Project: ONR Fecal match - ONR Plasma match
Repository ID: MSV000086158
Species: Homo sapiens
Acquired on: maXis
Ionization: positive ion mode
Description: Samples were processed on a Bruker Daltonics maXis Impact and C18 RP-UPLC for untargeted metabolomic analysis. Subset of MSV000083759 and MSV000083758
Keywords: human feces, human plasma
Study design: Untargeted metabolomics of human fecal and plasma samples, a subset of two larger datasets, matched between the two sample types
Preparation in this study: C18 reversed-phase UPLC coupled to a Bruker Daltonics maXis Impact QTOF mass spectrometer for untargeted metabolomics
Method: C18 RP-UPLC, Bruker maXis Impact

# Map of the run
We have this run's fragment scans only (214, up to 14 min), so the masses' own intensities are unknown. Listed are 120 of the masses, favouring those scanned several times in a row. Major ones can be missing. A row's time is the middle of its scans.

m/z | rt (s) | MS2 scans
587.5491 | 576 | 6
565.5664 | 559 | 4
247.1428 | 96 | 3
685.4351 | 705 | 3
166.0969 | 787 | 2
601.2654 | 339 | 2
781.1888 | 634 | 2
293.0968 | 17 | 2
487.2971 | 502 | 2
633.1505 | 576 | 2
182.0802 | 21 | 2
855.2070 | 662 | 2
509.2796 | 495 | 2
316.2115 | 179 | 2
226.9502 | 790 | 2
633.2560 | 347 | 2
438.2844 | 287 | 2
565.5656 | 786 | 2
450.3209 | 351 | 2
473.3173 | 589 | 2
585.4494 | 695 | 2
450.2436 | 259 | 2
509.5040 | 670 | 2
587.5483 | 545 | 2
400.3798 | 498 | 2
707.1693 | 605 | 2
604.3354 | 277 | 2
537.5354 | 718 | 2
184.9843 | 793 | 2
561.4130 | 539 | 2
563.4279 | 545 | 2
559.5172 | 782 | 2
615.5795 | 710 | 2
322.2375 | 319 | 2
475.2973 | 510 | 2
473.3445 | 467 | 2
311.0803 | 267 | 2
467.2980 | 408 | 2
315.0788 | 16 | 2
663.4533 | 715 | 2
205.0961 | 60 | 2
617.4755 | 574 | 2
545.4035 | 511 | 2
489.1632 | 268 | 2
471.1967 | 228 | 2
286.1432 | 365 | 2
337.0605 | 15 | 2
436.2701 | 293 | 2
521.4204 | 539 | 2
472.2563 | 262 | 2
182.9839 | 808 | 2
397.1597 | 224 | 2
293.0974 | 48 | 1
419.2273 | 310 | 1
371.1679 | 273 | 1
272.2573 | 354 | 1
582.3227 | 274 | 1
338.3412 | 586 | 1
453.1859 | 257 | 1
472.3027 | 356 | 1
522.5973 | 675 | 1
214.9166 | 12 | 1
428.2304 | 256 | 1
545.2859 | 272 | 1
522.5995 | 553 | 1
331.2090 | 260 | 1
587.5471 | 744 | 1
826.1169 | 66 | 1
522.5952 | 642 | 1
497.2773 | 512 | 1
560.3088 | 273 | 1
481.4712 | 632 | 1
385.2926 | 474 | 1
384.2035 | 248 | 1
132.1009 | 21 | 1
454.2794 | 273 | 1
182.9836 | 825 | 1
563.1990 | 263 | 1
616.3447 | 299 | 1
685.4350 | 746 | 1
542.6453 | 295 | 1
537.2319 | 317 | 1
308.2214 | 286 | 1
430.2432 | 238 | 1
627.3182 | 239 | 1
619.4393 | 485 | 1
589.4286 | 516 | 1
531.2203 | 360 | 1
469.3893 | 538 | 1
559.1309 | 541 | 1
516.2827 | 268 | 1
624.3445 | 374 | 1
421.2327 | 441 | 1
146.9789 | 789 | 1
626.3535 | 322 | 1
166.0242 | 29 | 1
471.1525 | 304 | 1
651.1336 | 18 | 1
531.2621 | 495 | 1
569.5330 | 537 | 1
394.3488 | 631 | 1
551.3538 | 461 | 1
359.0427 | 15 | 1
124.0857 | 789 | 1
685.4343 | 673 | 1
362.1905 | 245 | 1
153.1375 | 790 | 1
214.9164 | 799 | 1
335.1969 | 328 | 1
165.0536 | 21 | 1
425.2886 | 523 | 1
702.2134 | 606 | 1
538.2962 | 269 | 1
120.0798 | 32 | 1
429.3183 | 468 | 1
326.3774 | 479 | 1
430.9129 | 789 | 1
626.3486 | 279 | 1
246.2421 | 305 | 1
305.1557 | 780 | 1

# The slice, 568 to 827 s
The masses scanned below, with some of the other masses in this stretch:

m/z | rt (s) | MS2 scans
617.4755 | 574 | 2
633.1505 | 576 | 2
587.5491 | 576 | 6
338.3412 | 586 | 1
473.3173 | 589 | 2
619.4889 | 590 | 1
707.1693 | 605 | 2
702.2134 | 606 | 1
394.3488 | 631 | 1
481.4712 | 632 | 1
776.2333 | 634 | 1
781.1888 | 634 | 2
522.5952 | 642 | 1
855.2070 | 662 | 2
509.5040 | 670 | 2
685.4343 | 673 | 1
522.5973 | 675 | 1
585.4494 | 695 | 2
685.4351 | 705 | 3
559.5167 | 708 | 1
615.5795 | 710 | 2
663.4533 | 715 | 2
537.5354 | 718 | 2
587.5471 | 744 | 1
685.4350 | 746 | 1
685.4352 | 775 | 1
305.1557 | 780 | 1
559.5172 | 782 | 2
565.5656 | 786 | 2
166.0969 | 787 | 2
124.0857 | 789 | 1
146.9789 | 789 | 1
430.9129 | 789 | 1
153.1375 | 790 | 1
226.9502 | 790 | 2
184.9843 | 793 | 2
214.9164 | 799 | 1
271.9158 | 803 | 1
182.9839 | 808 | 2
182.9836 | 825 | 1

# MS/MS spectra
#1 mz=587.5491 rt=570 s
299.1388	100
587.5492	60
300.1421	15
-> Ion formula C36H72N2NaO2+; adduct and structure open. Another ion of the same compound would help confirm this.

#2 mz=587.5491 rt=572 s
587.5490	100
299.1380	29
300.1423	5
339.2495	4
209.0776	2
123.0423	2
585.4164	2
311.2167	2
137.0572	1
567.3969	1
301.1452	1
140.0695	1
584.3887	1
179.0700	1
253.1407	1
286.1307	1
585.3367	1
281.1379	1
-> Ion formula C36H72N2NaO2+; adduct and structure open. Another ion of the same compound would help confirm this.

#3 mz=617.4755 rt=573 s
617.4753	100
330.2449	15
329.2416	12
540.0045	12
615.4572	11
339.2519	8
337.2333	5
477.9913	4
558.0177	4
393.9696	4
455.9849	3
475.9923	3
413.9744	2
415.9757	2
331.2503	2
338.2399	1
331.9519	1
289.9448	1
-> Ion formula probably C36H66NaO6+. This scan alone may not settle the call.

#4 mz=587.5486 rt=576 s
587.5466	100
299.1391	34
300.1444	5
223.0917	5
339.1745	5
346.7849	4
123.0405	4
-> Ion formula C36H72N2NaO2+; adduct and structure open. Another ion of the same compound would help confirm this.

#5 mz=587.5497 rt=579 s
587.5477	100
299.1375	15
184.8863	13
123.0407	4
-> Ion formula C36H72N2NaO2+; adduct and structure open. Another ion of the same compound would help confirm this.

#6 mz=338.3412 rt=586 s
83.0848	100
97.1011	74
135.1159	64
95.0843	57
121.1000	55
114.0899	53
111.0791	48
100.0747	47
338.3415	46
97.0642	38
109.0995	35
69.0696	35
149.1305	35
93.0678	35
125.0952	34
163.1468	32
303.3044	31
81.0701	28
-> C22H44NO+; most likely C22H43NO as [M+H]+. No structure assigned. Confidence 0.96. Class: Fatty Acyls.
Peaks:
m/z 69.0696 C5H9+
m/z 81.0701 C6H9+
m/z 83.0848 C6H11+
m/z 95.0843 C7H11+
m/z 97.0642 C6H9O+
m/z 97.1011 C7H13+
m/z 100.0747 C5H10NO+
m/z 109.0995 C8H13+
m/z 111.0791 C7H11O+
m/z 114.0899 C6H12NO+
m/z 121.1000 C9H13+
m/z 125.0952 C8H13O+
m/z 135.1159 C10H15+
m/z 149.1305 C11H17+
m/z 163.1468 C12H19+
m/z 303.3044 C22H39+ (loss of H2O + NH3)
m/z 338.3415 C22H44NO+ (precursor)

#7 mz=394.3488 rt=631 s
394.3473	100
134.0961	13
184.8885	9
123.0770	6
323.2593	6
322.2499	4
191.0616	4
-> [M+H]+ of C28H43N; best candidate, uncertain: DODPA, CC(C)(C)CC(C)(C)c1ccc(Nc2ccc(C(C)(C)CC(C)(C)C)cc2)cc1. Confidence 0.54. Class: Benzene and substituted derivatives.
Possible structures for C28H43N [M+H]+ (probability):
0.54 DODPA, CC(C)(C)CC(C)(C)c1ccc(Nc2ccc(C(C)(C)CC(C)(C)C)cc2)cc1
0.10 CCCCCC(C)(C)c1ccc(Nc2ccc(C(C)(C)CCCCC)cc2)cc1
0.04 CCCC(C)C(C)(C)c1ccc(Nc2ccc(C(C)(C)C(C)CCC)cc2)cc1
0.03 CCC(C)(C)C(C)(C)c1ccc(Nc2ccc(C(C)(C)C(C)(C)CC)cc2)cc1
0.29 something else
Peaks:
m/z 134.0961 C9H12N+
m/z 322.2499 C23H32N+ (loss of C5H12)
m/z 323.2593 C23H33N+•
m/z 394.3473 C28H44N+ (precursor)

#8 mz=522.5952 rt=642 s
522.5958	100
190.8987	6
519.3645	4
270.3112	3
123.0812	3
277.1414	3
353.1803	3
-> Ion formula probably C36H76N+.

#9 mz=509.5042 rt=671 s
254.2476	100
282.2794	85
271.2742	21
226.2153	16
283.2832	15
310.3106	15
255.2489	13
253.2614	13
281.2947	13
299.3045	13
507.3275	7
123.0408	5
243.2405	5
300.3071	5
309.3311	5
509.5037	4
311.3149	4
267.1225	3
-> Tentatively N-[2-(tetradecanoylamino)ethyl]hexadecanamide, CCCCCCCCCCCCCCCC(=O)NCCNC(=O)CCCCCCCCCCCCC or a related isomer (C32H64N2O2, [M+H]+). Confidence 0.50. Class: Fatty Acyls.
Peaks:
m/z 226.2153 C14H28NO+
m/z 243.2405 C14H31N2O+
m/z 253.2614 C16H33N2+
m/z 254.2476 C16H32NO+
m/z 271.2742 C16H35N2O+
m/z 281.2947 C18H37N2+
m/z 299.3045 C18H39N2O+
m/z 509.5037 C32H65N2O2+ (precursor)

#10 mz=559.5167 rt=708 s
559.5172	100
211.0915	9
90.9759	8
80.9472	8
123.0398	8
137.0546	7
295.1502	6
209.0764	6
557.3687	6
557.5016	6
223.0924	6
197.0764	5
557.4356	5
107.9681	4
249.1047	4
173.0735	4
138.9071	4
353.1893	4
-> Ion formula probably C34H68N2NaO2+. Another ion of the same compound would help confirm this.

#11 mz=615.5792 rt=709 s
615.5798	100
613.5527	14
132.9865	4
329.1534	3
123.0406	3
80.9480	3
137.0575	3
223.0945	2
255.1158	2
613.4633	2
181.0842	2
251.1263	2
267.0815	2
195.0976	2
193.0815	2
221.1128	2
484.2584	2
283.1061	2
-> Ion formula probably C38H76N2NaO2+. Another ion of the same compound would help confirm this.

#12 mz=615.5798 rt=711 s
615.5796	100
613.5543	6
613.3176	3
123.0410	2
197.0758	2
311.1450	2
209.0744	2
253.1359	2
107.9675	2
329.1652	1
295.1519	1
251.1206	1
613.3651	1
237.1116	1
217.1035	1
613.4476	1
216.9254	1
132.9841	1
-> Ion formula probably C38H76N2NaO2+. Another ion of the same compound would help confirm this.

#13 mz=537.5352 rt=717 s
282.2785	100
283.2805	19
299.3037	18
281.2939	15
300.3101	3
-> Tentatively N-[2-(hexadecanoylamino)ethyl]hexadecanamide, CCCCCCCCCCCCCCCC(=O)NCCNC(=O)CCCCCCCCCCCCCCC or a related isomer (C34H68N2O2, [M+H]+). Confidence 0.68. Class: Fatty Acyls.
Peaks:
m/z 281.2939 C18H37N2+
m/z 282.2785 C18H36NO+
m/z 299.3037 C18H39N2O+

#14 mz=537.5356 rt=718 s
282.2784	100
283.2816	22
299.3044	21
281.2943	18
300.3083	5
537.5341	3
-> Tentatively N-[2-(hexadecanoylamino)ethyl]hexadecanamide, CCCCCCCCCCCCCCCC(=O)NCCNC(=O)CCCCCCCCCCCCCCC or a related isomer (C34H68N2O2, [M+H]+). Confidence 0.68. Class: Fatty Acyls.
Peaks:
m/z 281.2943 C18H37N2+
m/z 282.2784 C18H36NO+
m/z 299.3044 C18H39N2O+
m/z 537.5341 C34H69N2O2+ (precursor)

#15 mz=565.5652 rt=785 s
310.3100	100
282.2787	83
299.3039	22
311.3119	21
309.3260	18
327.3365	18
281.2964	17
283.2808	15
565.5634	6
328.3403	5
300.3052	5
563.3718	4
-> Tentatively N-[2-(hexadecanoylamino)ethyl]octadecanamide, CCCCCCCCCCCCCCCCCC(=O)NCCNC(=O)CCCCCCCCCCCCCCC or a related isomer (C36H72N2O2, [M+H]+). Confidence 0.52. Class: Fatty Acyls.
Possible structures for C36H72N2O2 [M+H]+ (probability):
0.43 N-[2-(hexadecanoylamino)ethyl]octadecanamide, CCCCCCCCCCCCCCCCCC(=O)NCCNC(=O)CCCCCCCCCCCCCCC
0.57 something else
Peaks:
m/z 282.2787 C18H36NO+
m/z 299.3039 C18H39N2O+
m/z 309.3260 C20H41N2+
m/z 310.3100 C20H40NO+
m/z 327.3365 C20H43N2O+
m/z 565.5634 C36H73N2O2+ (precursor)

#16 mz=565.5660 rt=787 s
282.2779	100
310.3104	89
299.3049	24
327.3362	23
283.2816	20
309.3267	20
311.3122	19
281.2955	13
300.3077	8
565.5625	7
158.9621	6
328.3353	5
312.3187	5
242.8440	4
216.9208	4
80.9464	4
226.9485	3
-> Tentatively N-[2-(hexadecanoylamino)ethyl]octadecanamide, CCCCCCCCCCCCCCCCCC(=O)NCCNC(=O)CCCCCCCCCCCCCCC or a related isomer (C36H72N2O2, [M+H]+). This scan alone may not settle the call. Confidence 0.58.
Peaks:
m/z 282.2779 C18H36NO+
m/z 299.3049 C18H39N2O+
m/z 310.3104 C20H40NO+
m/z 327.3362 C20H43N2O+
m/z 565.5625 C36H73N2O2+ (precursor)

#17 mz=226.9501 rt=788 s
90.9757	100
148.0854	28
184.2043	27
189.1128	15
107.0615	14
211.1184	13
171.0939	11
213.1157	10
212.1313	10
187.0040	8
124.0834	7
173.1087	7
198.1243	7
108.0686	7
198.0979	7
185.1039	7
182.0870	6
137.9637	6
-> Reads as salt cluster ion. This scan alone may not settle the call. Confidence 0.70.

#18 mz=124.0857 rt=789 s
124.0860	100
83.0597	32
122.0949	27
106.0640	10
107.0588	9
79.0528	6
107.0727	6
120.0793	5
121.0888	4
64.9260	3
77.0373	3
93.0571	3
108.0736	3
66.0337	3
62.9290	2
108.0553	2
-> Ion formula C6H10N3+; adduct and structure open.

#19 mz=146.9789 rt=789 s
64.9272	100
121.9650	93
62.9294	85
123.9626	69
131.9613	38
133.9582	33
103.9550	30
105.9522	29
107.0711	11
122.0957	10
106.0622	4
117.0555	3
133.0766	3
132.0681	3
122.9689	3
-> Reads as inorganic or metal-containing ion. Confidence 0.80.

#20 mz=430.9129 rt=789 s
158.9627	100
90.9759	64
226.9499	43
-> Reads as salt cluster ion. Confidence 0.80.

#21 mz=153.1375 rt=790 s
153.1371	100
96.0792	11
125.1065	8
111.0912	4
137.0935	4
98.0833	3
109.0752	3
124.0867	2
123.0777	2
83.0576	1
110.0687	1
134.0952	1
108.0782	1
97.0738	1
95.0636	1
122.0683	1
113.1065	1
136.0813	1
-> Ion formula C9H17N2+; adduct and structure open. This scan alone may not settle the call. Confidence 0.93.
Peaks:
m/z 96.0792 C6H10N+ (loss of C3H7N)
m/z 109.0752 C6H9N2+ (loss of C3H8)
m/z 111.0912 C6H11N2+ (loss of C3H6)
m/z 113.1065 C6H13N2+ (loss of C3H4)
m/z 125.1065 C7H13N2+ (loss of C2H4)
m/z 153.1371 C9H17N2+ (precursor)

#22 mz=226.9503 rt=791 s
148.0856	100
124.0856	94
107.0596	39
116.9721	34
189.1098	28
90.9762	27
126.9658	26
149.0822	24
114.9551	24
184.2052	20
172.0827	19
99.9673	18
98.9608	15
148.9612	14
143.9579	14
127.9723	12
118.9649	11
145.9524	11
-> Reads as salt cluster ion. This scan alone may not settle the call. Confidence 0.77.

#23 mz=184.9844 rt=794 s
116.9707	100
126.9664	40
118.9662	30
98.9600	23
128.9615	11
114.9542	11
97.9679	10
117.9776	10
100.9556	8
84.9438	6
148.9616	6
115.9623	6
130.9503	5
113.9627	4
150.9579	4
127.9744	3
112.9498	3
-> Reads as inorganic or metal-containing ion. Confidence 0.80.

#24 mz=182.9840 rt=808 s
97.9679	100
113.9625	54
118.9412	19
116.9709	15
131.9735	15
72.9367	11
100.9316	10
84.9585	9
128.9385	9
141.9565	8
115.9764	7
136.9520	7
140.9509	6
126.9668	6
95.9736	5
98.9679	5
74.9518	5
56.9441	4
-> Reads as inorganic or metal-containing ion. Confidence 0.80.

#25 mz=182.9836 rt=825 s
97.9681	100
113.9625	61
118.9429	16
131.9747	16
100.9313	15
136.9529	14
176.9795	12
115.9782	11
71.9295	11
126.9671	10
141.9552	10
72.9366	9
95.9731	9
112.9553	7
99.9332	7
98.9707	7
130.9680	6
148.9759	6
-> Reads as inorganic or metal-containing ion. Confidence 0.80.

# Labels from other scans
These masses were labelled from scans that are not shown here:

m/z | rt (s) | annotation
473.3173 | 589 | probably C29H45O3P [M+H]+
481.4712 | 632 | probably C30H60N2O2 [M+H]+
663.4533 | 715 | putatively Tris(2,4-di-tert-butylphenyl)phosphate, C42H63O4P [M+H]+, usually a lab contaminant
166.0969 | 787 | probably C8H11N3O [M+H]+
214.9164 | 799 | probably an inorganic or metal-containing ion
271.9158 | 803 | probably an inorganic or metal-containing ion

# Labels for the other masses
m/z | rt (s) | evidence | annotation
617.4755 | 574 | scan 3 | tentatively C36H66NaO6+
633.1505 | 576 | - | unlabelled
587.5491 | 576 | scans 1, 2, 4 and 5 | probably C36H72N2NaO2+
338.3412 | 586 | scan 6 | probably C22H43NO [M+H]+
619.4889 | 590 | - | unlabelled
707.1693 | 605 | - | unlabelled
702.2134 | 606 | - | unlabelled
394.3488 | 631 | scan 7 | tentatively DODPA, C28H43N [M+H]+, usually a lab contaminant
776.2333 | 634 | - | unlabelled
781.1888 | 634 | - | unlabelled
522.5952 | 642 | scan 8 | tentatively C36H76N+
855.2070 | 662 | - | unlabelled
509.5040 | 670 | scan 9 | tentatively N-[2-(tetradecanoylamino)ethyl]hexadecanamide or an isomer, C32H64N2O2 [M+H]+, usually a lab contaminant
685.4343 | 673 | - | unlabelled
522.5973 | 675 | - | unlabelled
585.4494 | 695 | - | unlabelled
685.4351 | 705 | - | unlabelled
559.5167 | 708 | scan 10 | tentatively C34H68N2NaO2+
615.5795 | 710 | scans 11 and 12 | tentatively C38H76N2NaO2+
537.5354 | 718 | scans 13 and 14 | tentatively N-[2-(hexadecanoylamino)ethyl]hexadecanamide or an isomer, C34H68N2O2 [M+H]+, usually a lab contaminant
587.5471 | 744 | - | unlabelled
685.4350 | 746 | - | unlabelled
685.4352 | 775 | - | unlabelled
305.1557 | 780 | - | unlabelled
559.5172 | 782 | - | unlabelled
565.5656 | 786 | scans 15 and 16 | tentatively N-[2-(hexadecanoylamino)ethyl]octadecanamide or an isomer, C36H72N2O2 [M+H]+, usually a lab contaminant
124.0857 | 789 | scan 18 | probably C6H10N3+
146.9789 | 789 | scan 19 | probably an inorganic or metal-containing ion
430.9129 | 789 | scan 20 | probably a salt cluster ion
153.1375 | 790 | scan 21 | probably C9H17N2+
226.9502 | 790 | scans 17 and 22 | probably a salt cluster ion
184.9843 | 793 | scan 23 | probably an inorganic or metal-containing ion
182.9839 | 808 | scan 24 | probably an inorganic or metal-containing ion
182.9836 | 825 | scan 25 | probably an inorganic or metal-containing ion